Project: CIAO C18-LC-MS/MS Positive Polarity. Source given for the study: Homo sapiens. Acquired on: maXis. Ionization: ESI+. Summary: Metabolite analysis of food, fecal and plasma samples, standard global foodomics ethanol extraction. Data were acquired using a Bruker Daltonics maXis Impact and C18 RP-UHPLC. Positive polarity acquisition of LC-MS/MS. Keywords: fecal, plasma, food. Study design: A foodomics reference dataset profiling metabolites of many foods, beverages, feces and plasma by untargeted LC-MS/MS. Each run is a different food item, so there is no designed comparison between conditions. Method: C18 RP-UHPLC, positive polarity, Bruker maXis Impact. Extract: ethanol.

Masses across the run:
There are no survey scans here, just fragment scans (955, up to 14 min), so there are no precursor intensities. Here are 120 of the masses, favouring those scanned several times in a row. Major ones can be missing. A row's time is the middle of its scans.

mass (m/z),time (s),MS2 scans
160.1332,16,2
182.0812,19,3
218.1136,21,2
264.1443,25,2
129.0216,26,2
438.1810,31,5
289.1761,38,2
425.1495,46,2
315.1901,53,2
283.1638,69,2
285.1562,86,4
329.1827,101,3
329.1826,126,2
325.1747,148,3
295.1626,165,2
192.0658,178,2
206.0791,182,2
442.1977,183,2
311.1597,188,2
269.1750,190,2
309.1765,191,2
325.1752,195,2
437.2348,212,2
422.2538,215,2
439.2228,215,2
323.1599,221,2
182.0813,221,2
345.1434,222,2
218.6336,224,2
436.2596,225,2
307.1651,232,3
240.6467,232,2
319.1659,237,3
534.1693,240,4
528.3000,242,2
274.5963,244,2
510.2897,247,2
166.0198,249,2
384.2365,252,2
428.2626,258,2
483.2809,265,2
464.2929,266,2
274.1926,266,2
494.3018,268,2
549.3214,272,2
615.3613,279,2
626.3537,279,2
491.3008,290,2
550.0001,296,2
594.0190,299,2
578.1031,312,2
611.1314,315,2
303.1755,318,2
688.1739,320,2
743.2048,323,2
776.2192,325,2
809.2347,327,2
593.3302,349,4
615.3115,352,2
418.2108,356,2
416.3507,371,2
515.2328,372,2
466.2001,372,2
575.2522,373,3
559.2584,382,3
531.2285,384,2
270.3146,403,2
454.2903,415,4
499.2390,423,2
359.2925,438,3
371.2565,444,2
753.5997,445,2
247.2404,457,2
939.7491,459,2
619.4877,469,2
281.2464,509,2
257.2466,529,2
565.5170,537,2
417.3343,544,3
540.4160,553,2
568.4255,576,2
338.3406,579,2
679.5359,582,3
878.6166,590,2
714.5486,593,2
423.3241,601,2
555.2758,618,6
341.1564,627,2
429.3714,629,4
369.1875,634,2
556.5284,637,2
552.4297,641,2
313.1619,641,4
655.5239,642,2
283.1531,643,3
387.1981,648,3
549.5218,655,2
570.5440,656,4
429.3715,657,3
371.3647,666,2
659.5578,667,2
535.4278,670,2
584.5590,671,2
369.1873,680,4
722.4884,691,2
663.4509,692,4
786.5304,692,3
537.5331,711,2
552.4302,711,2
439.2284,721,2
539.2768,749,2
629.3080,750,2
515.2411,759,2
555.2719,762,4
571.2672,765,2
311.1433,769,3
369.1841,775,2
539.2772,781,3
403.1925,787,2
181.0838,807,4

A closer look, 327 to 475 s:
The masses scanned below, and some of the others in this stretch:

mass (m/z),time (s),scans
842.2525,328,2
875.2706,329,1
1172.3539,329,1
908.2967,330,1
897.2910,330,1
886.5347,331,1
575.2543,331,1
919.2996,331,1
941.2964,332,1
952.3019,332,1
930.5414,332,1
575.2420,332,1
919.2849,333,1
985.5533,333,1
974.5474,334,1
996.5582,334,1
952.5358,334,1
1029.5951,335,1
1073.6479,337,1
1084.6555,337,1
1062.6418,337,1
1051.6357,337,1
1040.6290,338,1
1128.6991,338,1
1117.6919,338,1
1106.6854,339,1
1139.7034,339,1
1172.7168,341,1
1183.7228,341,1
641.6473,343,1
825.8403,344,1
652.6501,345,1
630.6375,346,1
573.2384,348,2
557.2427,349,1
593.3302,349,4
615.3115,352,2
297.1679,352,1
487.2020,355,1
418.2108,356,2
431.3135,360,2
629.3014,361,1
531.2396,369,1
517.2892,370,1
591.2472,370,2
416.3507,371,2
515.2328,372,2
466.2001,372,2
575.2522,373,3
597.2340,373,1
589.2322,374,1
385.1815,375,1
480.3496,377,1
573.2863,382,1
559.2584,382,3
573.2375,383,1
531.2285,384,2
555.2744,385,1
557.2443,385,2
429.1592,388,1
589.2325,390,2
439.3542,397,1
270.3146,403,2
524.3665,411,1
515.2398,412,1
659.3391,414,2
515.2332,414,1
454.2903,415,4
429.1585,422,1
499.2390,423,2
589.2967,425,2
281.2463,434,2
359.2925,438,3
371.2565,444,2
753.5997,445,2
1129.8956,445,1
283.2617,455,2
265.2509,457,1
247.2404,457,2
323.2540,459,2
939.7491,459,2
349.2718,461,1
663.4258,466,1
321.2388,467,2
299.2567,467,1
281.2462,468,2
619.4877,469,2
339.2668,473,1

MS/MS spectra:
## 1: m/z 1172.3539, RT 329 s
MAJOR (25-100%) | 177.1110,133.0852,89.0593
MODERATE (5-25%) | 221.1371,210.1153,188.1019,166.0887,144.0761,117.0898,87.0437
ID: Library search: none. Formula: undetermined. Small ions: 89.0593 C4H9O2+, 87.0437 C4H7O2+. Often a marker: 89.0593 (polyethylene glycol unit); isomers are possible.

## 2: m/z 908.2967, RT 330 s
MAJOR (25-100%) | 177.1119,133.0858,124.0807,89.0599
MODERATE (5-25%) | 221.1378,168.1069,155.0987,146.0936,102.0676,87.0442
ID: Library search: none. Formula: undetermined. Small ions: 133.0858 C6H13O3+, 89.0599 C4H9O2+, 87.0442 C4H7O2+. Often a marker: 133.0858 (polyethylene glycol unit), 89.0599 (polyethylene glycol unit); isomers are possible.

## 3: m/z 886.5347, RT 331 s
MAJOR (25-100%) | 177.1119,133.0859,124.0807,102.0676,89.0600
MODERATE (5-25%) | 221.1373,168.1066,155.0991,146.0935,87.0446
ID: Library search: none. Formula: undetermined. Small ions: 133.0859 C6H13O3+, 89.0600 C4H9O2+, 87.0446 C4H7O2+. Often a marker: 133.0859 (polyethylene glycol unit), 89.0600 (polyethylene glycol unit); isomers are possible.

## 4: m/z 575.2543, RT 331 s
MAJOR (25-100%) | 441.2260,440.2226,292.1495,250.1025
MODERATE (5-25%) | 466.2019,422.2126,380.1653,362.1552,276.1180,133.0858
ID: Formula C33H35FN2O6, ion [M+H]+. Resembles para-Hydroxyatorvastatin (CC(C)c1c(C(=O)Nc2ccc(O)cc2)c(-c2ccccc2)c(-c2ccc(F)cc2)n1CCC(O)CC(O)CC(=O)O) but not peak for peak; possibly an isomer. Ambiguous: ortho-Hydroxyatorvastatin (CC(C)c1c(C(=O)Nc2ccccc2O)c(-c2ccccc2)c(-c2ccc(F)cc2)n1CCC(O)CC(O)CC(=O)O) fits too.
Peak assignments: m/z 362.1552 C23H21FNO2+; m/z 292.1495 C20H19FN+; m/z 276.1180 C19H15FN+; m/z 250.1025 C17H13FN+

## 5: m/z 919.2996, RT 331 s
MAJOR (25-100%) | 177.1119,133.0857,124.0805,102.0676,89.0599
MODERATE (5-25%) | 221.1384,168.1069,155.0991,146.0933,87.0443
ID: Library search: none. Formula: undetermined. Small ions: 133.0857 C6H13O3+, 89.0599 C4H9O2+, 87.0443 C4H7O2+. Often a marker: 133.0857 (polyethylene glycol unit), 89.0599 (polyethylene glycol unit); isomers are possible.

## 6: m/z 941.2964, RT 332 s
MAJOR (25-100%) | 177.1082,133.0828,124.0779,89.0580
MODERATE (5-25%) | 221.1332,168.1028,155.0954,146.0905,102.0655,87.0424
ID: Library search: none. Formula: undetermined. Small ions: 102.0655 C3H8N3O+.

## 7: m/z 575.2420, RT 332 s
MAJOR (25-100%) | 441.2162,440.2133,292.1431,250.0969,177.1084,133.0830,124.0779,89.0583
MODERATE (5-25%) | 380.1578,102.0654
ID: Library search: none. Formula: undetermined. Small ions: 102.0654 C3H8N3O+.

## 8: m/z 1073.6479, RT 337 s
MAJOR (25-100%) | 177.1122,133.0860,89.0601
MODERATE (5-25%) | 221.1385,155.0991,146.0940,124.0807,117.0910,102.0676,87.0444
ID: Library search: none. Formula: undetermined. Small ions: 133.0860 C6H13O3+, 117.0910 C6H13O2+, 89.0601 C4H9O2+, 87.0444 C4H7O2+. Often a marker: 133.0860 (polyethylene glycol unit), 89.0601 (polyethylene glycol unit); isomers are possible.

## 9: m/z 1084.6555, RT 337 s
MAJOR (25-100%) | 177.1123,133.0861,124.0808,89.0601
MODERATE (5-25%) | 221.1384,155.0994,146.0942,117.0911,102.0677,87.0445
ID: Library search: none. Formula: undetermined. Small ions: 133.0861 C6H13O3+, 117.0911 C6H13O2+, 89.0601 C4H9O2+, 87.0445 C4H7O2+. Often a marker: 133.0861 (polyethylene glycol unit), 89.0601 (polyethylene glycol unit); isomers are possible.

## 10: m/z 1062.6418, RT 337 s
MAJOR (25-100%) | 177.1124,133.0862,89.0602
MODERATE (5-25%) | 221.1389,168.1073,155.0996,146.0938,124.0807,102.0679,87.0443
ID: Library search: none. Formula: undetermined. Small ions: 133.0862 C6H13O3+, 89.0602 C4H9O2+, 87.0443 C4H7O2+. Often a marker: 133.0862 (polyethylene glycol unit), 89.0602 (polyethylene glycol unit); isomers are possible.

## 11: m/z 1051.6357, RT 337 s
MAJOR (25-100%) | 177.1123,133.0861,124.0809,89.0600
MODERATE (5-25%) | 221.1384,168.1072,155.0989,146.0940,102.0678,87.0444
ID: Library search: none. Formula: undetermined. Small ions: 133.0861 C6H13O3+, 89.0600 C4H9O2+, 87.0444 C4H7O2+. Often a marker: 133.0861 (polyethylene glycol unit), 89.0600 (polyethylene glycol unit); isomers are possible.

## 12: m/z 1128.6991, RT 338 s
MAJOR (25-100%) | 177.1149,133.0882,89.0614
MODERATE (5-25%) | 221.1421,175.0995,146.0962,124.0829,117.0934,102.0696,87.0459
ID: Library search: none. Formula: undetermined. Small ions: 146.0962 C10H12N+.

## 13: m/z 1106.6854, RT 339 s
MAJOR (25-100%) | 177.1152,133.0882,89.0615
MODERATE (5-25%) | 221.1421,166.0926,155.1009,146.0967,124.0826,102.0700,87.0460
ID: Best ion formula, uncertain: C49H104NO25+.
Peak assignments: m/z 177.1152 C11H15NO+•

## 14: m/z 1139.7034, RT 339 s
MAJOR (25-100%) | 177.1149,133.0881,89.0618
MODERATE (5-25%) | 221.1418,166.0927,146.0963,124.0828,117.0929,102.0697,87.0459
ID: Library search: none. Formula: undetermined. Small ions: 146.0963 C10H12N+.

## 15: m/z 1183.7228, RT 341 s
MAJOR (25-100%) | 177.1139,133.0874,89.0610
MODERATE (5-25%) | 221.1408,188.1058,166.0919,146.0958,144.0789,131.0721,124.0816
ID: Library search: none. Formula: undetermined. Small ions: 146.0958 C10H12N+.

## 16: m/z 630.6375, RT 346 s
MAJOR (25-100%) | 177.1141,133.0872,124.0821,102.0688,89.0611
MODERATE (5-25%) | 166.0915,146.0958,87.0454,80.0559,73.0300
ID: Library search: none. Formula: undetermined. Small ions: 146.0958 C10H12N+.

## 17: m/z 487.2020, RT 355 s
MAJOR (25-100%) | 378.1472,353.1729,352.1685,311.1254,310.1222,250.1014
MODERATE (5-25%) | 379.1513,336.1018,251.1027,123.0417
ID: Likely formula C29H27FN2O4 ([M+H]+, ion C29H28FN2O4+).
Chance of each structure for C29H27FN2O4 [M+H]+: CC(C)c1c(C(=O)Nc2ccc(O)cc2)c(-c2ccccc2)c(-c2ccc(F)cc2)n1CCC(=O)O (in silico): 0.22; other: 0.78
Peak assignments: m/z 250.1014 C17H13FN+

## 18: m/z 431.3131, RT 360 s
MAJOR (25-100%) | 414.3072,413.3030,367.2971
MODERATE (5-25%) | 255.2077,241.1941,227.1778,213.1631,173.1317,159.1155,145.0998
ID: Ion formula C27H43O4+; adduct and structure open. Likely class: Steroids and steroid derivatives.
Peak assignments: m/z 413.3030 C27H41O3+ loss of H2O; m/z 367.2971 C26H39O+ loss of CH2O2 + H2O; m/z 241.1941 C18H25+ loss of C9H18O4; m/z 227.1778 C17H23+; m/z 213.1631 C16H21+; m/z 173.1317 C13H17+; m/z 159.1155 C12H15+; m/z 145.0998 C11H13+

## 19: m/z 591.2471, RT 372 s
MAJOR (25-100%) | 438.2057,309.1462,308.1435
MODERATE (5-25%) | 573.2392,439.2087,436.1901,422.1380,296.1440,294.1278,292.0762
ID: Likely formula C33H35FN2O7 ([M+H]+, ion C33H36FN2O7+).
Peak assignments: m/z 573.2392 C33H34FN2O6+ loss of H2O; m/z 422.1380 C24H21FNO5+ loss of C9H15NO2

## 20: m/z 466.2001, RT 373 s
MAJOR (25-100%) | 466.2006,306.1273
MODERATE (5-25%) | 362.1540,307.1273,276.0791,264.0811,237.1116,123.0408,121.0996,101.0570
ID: Best ion formula, uncertain: C27H29FNO5+.
Chance of each structure for C27H28FNO5 [M+H]+: CC(C)c1c(C(=O)O)c(-c2ccccc2)c(-c2ccc(F)cc2)n1CCC1CC(O)CC(=O)O1: 0.22; CC(C)n1c(CCC2CC(O)CC(=O)O2)c(-c2ccc(F)cc2)c(-c2ccccc2)c1C(=O)O: 0.08; O=C(O)CC(O)CC(O)C=Cc1c(C2CC2)nc2ccccc2c1-c1ccc(OCCF)cc1: 0.03; other: 0.67
Peak assignments: m/z 466.2006 C27H29FNO5+ (precursor); m/z 306.1273 C20H17FNO+ loss of C7H12O4; m/z 276.0791 C15H13FO4+•; m/z 264.0811 C17H11FNO+

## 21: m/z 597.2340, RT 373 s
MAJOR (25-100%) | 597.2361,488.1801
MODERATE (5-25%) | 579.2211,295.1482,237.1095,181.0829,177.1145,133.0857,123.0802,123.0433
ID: [M+Na]+ of C33H35FN2O6, probably ortho-Hydroxyatorvastatin, CC(C)c1c(C(=O)Nc2ccccc2O)c(-c2ccccc2)c(-c2ccc(F)cc2)n1CCC(O)CC(O)CC(=O)O.
Chance of each structure for C33H35FN2O6 [M+Na]+: ortho-Hydroxyatorvastatin, CC(C)c1c(C(=O)Nc2ccccc2O)c(-c2ccccc2)c(-c2ccc(F)cc2)n1CCC(O)CC(O)CC(=O)O: 0.79; other: 0.21
Peak assignments: m/z 597.2361 C33H35FN2NaO6+ (precursor); m/z 579.2211 C33H33FN2NaO5+ loss of H2O; m/z 237.1095 C11H18NaO4+; m/z 181.0829 C8H14NaO3+

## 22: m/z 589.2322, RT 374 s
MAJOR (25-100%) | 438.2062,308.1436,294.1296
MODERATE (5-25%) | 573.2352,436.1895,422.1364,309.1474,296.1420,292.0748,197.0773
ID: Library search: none. Formula: undetermined.

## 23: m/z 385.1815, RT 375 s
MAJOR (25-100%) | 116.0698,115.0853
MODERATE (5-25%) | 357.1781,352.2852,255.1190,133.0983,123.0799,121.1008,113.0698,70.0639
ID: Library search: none. Formula: undetermined. Small ions: 121.1008 C9H13+, 116.0698 C5H10NO2+, 115.0853 C5H11N2O+, 113.0698 C5H9N2O+, 70.0639 C4H8N+. Often a marker: 70.0639 (proline immonium); isomers are possible.

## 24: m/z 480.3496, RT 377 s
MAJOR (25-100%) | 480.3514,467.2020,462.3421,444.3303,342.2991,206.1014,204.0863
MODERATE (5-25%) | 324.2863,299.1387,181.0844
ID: Best ion formula, uncertain: C24H50NO8+. This scan alone may not settle the call.
Peak assignments: m/z 480.3514 C24H50NO8+ (precursor); m/z 462.3421 C24H48NO7+ loss of H2O; m/z 444.3303 C24H46NO6+ loss of 2 H2O; m/z 342.2991 C20H40NO3+ loss of C4H10O5; m/z 206.1014 C8H16NO5+; m/z 204.0863 C8H14NO5+; m/z 181.0844 C10H13O3+

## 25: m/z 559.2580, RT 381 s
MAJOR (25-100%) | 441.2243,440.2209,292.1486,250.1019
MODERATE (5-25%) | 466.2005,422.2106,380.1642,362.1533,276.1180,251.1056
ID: Likely formula C33H35FN2O5 ([M+H]+, ion C33H36FN2O5+).
Peak assignments: m/z 292.1486 C20H19FN+; m/z 276.1180 C19H15FN+; m/z 250.1019 C17H13FN+

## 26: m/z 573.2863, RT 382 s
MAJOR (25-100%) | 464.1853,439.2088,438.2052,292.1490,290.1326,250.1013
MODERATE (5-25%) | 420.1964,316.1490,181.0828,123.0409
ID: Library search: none. Formula: undetermined.

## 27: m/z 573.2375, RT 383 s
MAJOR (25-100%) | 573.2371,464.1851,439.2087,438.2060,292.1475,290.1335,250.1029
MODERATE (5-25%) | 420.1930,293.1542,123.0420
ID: Likely formula C33H33FN2O6 ([M+H]+, ion C33H34FN2O6+).
Peak assignments: m/z 573.2371 C33H34FN2O6+ (precursor); m/z 292.1475 C20H19FN+; m/z 290.1335 C20H17FN+; m/z 250.1029 C17H13FN+

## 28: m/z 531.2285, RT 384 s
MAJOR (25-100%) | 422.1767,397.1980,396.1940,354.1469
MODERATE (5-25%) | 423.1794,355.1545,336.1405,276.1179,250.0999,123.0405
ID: Best ion formula, uncertain: C31H32FN2O5+.
Peak assignments: m/z 422.1767 C25H25FNO4+ loss of C6H7NO; m/z 355.1545 C21H23O5+ loss of C10H9FN2; m/z 276.1179 C19H15FN+; m/z 250.0999 C14H15FO3+•

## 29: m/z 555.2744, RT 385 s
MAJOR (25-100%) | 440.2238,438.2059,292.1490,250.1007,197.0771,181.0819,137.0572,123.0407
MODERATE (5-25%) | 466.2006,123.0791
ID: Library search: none. Formula: undetermined.

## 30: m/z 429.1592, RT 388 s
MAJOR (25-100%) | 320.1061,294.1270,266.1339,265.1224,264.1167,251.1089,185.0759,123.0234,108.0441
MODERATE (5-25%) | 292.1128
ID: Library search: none. Formula: undetermined.

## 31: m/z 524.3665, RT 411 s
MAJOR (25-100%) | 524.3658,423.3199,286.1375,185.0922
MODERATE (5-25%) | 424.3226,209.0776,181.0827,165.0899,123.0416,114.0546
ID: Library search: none. Candidate ion formulas, none certain: C28H50N3O6+, score 0.18. Small ions: 114.0546 C5H8NO2+.

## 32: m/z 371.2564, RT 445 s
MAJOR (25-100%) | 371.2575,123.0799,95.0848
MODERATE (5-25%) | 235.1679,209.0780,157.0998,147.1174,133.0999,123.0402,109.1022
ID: Ion formula C24H35O3+; adduct and structure open.

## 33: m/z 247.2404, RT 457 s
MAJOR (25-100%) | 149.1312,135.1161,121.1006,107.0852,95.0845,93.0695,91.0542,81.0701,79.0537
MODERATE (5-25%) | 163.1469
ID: Ion formula C18H31+; adduct and structure open.
Peak assignments: m/z 163.1469 C12H19+ loss of C6H12; m/z 149.1312 C11H17+ loss of C7H14; m/z 135.1161 C10H15+ loss of C8H16; m/z 121.1006 C9H13+ loss of C9H18; m/z 107.0852 C8H11+ loss of C10H20; m/z 95.0845 C7H11+ loss of C11H20; m/z 93.0695 C7H9+ loss of C11H22; m/z 91.0542 C7H7+ loss of C11H24; m/z 81.0701 C6H9+ loss of C12H22; m/z 79.0537 C6H7+ loss of C12H24

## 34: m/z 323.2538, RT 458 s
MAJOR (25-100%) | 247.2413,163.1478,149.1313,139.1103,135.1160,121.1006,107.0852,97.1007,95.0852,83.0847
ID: Best ion formula, uncertain: C18H36NaO3+.
Chance of each structure for C18H36O3 [M+Na]+: 18-hydroxyoctadecanoic acid, O=C(O)CCCCCCCCCCCCCCCCCO: 0.24; 10(S)-Hydroxyoctadecanoic acid, CCCCCCCCC(O)CCCCCCCCC(=O)O: 0.11; 9-hydroxy-octadecanoate, CCCCCCCCCC(O)CCCCCCCC(=O)O: 0.04; 11-Hydroxystearic acid, CCCCCCCC(O)CCCCCCCCCC(=O)O: 0.04; other: 0.57
Peak assignments: m/z 247.2413 C18H31+; m/z 163.1478 C12H19+; m/z 149.1313 C11H17+; m/z 139.1103 C9H15O+; m/z 135.1160 C10H15+; m/z 121.1006 C9H13+; m/z 107.0852 C8H11+; m/z 97.1007 C7H13+; m/z 95.0852 C7H11+; m/z 83.0847 C6H11+

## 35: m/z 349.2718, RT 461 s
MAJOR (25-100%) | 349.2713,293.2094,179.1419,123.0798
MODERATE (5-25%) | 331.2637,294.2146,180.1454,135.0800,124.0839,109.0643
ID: Ion formula C22H37O3+; adduct and structure open.
Peak assignments: m/z 349.2713 C22H37O3+ (precursor); m/z 331.2637 C22H35O2+ loss of H2O; m/z 293.2094 C18H29O3+ loss of C4H8; m/z 179.1419 C12H19O+ loss of C10H18O2; m/z 135.0800 C9H11O+; m/z 109.0643 C7H9O+

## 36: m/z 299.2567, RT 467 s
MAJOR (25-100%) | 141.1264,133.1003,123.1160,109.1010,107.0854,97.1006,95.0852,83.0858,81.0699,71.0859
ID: Tentatively 10-Oxooctadecanoic acid, CCCCCCCCC(=O)CCCCCCCCC(=O)O (C18H34O3, [M+H]+). Likely class: Fatty Acyls.
Chance of each structure for C18H34O3 [M+H]+: 10-Oxooctadecanoic acid, CCCCCCCCC(=O)CCCCCCCCC(=O)O: 0.65; other: 0.35
Peak assignments: m/z 141.1264 C9H17O+ loss of C9H18O2; m/z 133.1003 C10H13+; m/z 123.1160 C9H15+ loss of C9H20O3; m/z 109.1010 C8H13+ loss of C10H22O3; m/z 107.0854 C8H11+; m/z 97.1006 C7H13+; m/z 95.0852 C7H11+; m/z 83.0858 C6H11+; m/z 81.0699 C6H9+; m/z 71.0859 C5H11+

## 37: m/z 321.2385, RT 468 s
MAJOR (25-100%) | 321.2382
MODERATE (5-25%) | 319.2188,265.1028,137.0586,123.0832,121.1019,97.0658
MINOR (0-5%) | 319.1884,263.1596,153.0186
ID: Appears at about the same time as scan 36, and the two masses fit one molecule, C18H34O3, as [M+H]+ there and [M+Na]+ here. So this ion is probably C18H34NaO3+.

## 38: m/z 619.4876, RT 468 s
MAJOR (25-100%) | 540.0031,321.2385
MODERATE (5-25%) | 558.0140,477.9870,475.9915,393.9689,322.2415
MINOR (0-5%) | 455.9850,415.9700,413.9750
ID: Comes out with scan 36, and the two masses fit one molecule, C18H34O3, as [M+H]+ there and [2M+Na]+ here. So this ion is probably C36H68NaO6+.
Peak assignments: m/z 321.2385 C18H34NaO3+

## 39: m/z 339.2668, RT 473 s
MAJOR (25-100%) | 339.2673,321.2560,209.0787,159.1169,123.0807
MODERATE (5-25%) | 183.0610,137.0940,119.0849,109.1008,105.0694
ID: Best ion formula, uncertain: C24H35O+.
Peak assignments: m/z 339.2673 C24H35O+ (precursor); m/z 321.2560 C24H33+ loss of H2O; m/z 159.1169 C12H15+ loss of C12H20O; m/z 119.0849 C9H11+; m/z 109.1008 C8H13+; m/z 105.0694 C8H9+

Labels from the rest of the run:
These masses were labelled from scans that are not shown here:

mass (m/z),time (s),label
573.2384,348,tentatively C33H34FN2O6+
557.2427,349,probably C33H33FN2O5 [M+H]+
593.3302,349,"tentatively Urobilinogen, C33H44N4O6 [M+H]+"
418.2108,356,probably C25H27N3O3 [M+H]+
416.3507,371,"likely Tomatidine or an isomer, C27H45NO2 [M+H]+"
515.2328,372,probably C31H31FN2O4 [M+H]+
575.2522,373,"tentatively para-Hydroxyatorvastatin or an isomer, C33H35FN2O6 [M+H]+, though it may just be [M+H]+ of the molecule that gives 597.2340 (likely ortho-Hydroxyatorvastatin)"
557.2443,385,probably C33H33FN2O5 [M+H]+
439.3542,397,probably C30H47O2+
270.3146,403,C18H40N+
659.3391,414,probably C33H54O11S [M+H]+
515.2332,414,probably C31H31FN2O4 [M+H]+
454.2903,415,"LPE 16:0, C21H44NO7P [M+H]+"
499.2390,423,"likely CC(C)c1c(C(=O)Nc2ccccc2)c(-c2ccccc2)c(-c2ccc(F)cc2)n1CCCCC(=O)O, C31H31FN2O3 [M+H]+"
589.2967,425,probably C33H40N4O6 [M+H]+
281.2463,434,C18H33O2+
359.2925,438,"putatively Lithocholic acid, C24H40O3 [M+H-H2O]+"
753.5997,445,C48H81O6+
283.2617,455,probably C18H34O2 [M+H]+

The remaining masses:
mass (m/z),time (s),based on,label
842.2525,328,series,"probably a PEG-type polymer or detergent, in a series with steps of C2H4O"
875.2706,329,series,"probably a PEG-type polymer or detergent, in a series with steps of C2H4O"
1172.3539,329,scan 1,no label
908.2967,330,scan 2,no label
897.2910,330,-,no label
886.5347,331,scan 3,no label
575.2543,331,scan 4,"tentatively para-Hydroxyatorvastatin or an isomer, C33H35FN2O6 [M+H]+"
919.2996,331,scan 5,no label
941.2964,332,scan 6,no label
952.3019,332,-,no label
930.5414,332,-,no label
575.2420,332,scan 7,no label
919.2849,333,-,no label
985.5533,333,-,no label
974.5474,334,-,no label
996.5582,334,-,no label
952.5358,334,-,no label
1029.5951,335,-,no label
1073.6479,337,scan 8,no label
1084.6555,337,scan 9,no label
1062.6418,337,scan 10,no label
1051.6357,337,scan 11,no label
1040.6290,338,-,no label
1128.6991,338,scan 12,no label
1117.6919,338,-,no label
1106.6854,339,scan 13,tentatively C49H104NO25+
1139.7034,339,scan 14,no label
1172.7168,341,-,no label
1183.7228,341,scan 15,no label
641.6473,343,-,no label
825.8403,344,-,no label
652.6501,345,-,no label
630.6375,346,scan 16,no label
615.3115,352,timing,probably [M+Na]+ of the molecule that gives 593.3302 (tentatively Urobilinogen)
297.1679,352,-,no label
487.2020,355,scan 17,probably C29H27FN2O4 [M+H]+
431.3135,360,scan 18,C27H43O4+
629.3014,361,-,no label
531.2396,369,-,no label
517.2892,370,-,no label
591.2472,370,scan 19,probably C33H35FN2O7 [M+H]+
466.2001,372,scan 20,tentatively C27H29FNO5+
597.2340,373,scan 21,"likely ortho-Hydroxyatorvastatin, C33H35FN2O6 [M+Na]+"
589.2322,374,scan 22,no label
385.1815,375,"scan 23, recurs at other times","no label (perhaps background, or a peak's tail)"
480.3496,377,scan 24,tentatively C24H50NO8+
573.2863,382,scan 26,no label
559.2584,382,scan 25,probably C33H35FN2O5 [M+H]+
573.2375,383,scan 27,probably C33H33FN2O6 [M+H]+
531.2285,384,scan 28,tentatively C31H32FN2O5+
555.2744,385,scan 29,no label
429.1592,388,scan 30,no label
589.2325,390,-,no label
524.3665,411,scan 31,no label
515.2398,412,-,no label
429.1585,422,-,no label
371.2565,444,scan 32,probably C24H35O3+
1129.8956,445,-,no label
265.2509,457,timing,probably [M+H-H2O]+ of the molecule that gives 283.2617 (C18H34O2)
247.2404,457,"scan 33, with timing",probably [M+H-2H2O]+ of the molecule that gives 283.2617 (C18H34O2)
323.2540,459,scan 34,tentatively C18H36NaO3+
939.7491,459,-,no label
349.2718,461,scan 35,C22H37O3+
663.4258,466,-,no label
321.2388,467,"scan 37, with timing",probably [M+Na]+ of the molecule that gives 299.2567 (tentatively 10-Oxooctadecanoic acid)
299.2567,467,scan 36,"tentatively 10-Oxooctadecanoic acid, C18H34O3 [M+H]+"
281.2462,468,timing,probably [M+H-H2O]+ of the molecule that gives 299.2567 (tentatively 10-Oxooctadecanoic acid)
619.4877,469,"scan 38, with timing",probably [2M+Na]+ of the molecule that gives 299.2567 (tentatively 10-Oxooctadecanoic acid)
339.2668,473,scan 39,tentatively C24H35O+

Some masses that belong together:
- At 349 s, 2 masses probably come from one molecule, tentatively Urobilinogen (C33H44N4O6): 593.3302 [M+H]+ and 615.3115 [M+Na]+.
- At 455 s, 3 masses probably come from one molecule, C18H34O2: 283.2617 [M+H]+, 265.2509 [M+H-H2O]+ and 247.2404 [M+H-2H2O]+.
- At 467 s, 4 masses probably come from one molecule, tentatively 10-Oxooctadecanoic acid (C18H34O3): 299.2567 [M+H]+, 321.2388 [M+Na]+, 281.2462 [M+H-H2O]+ and 619.4877 [2M+Na]+.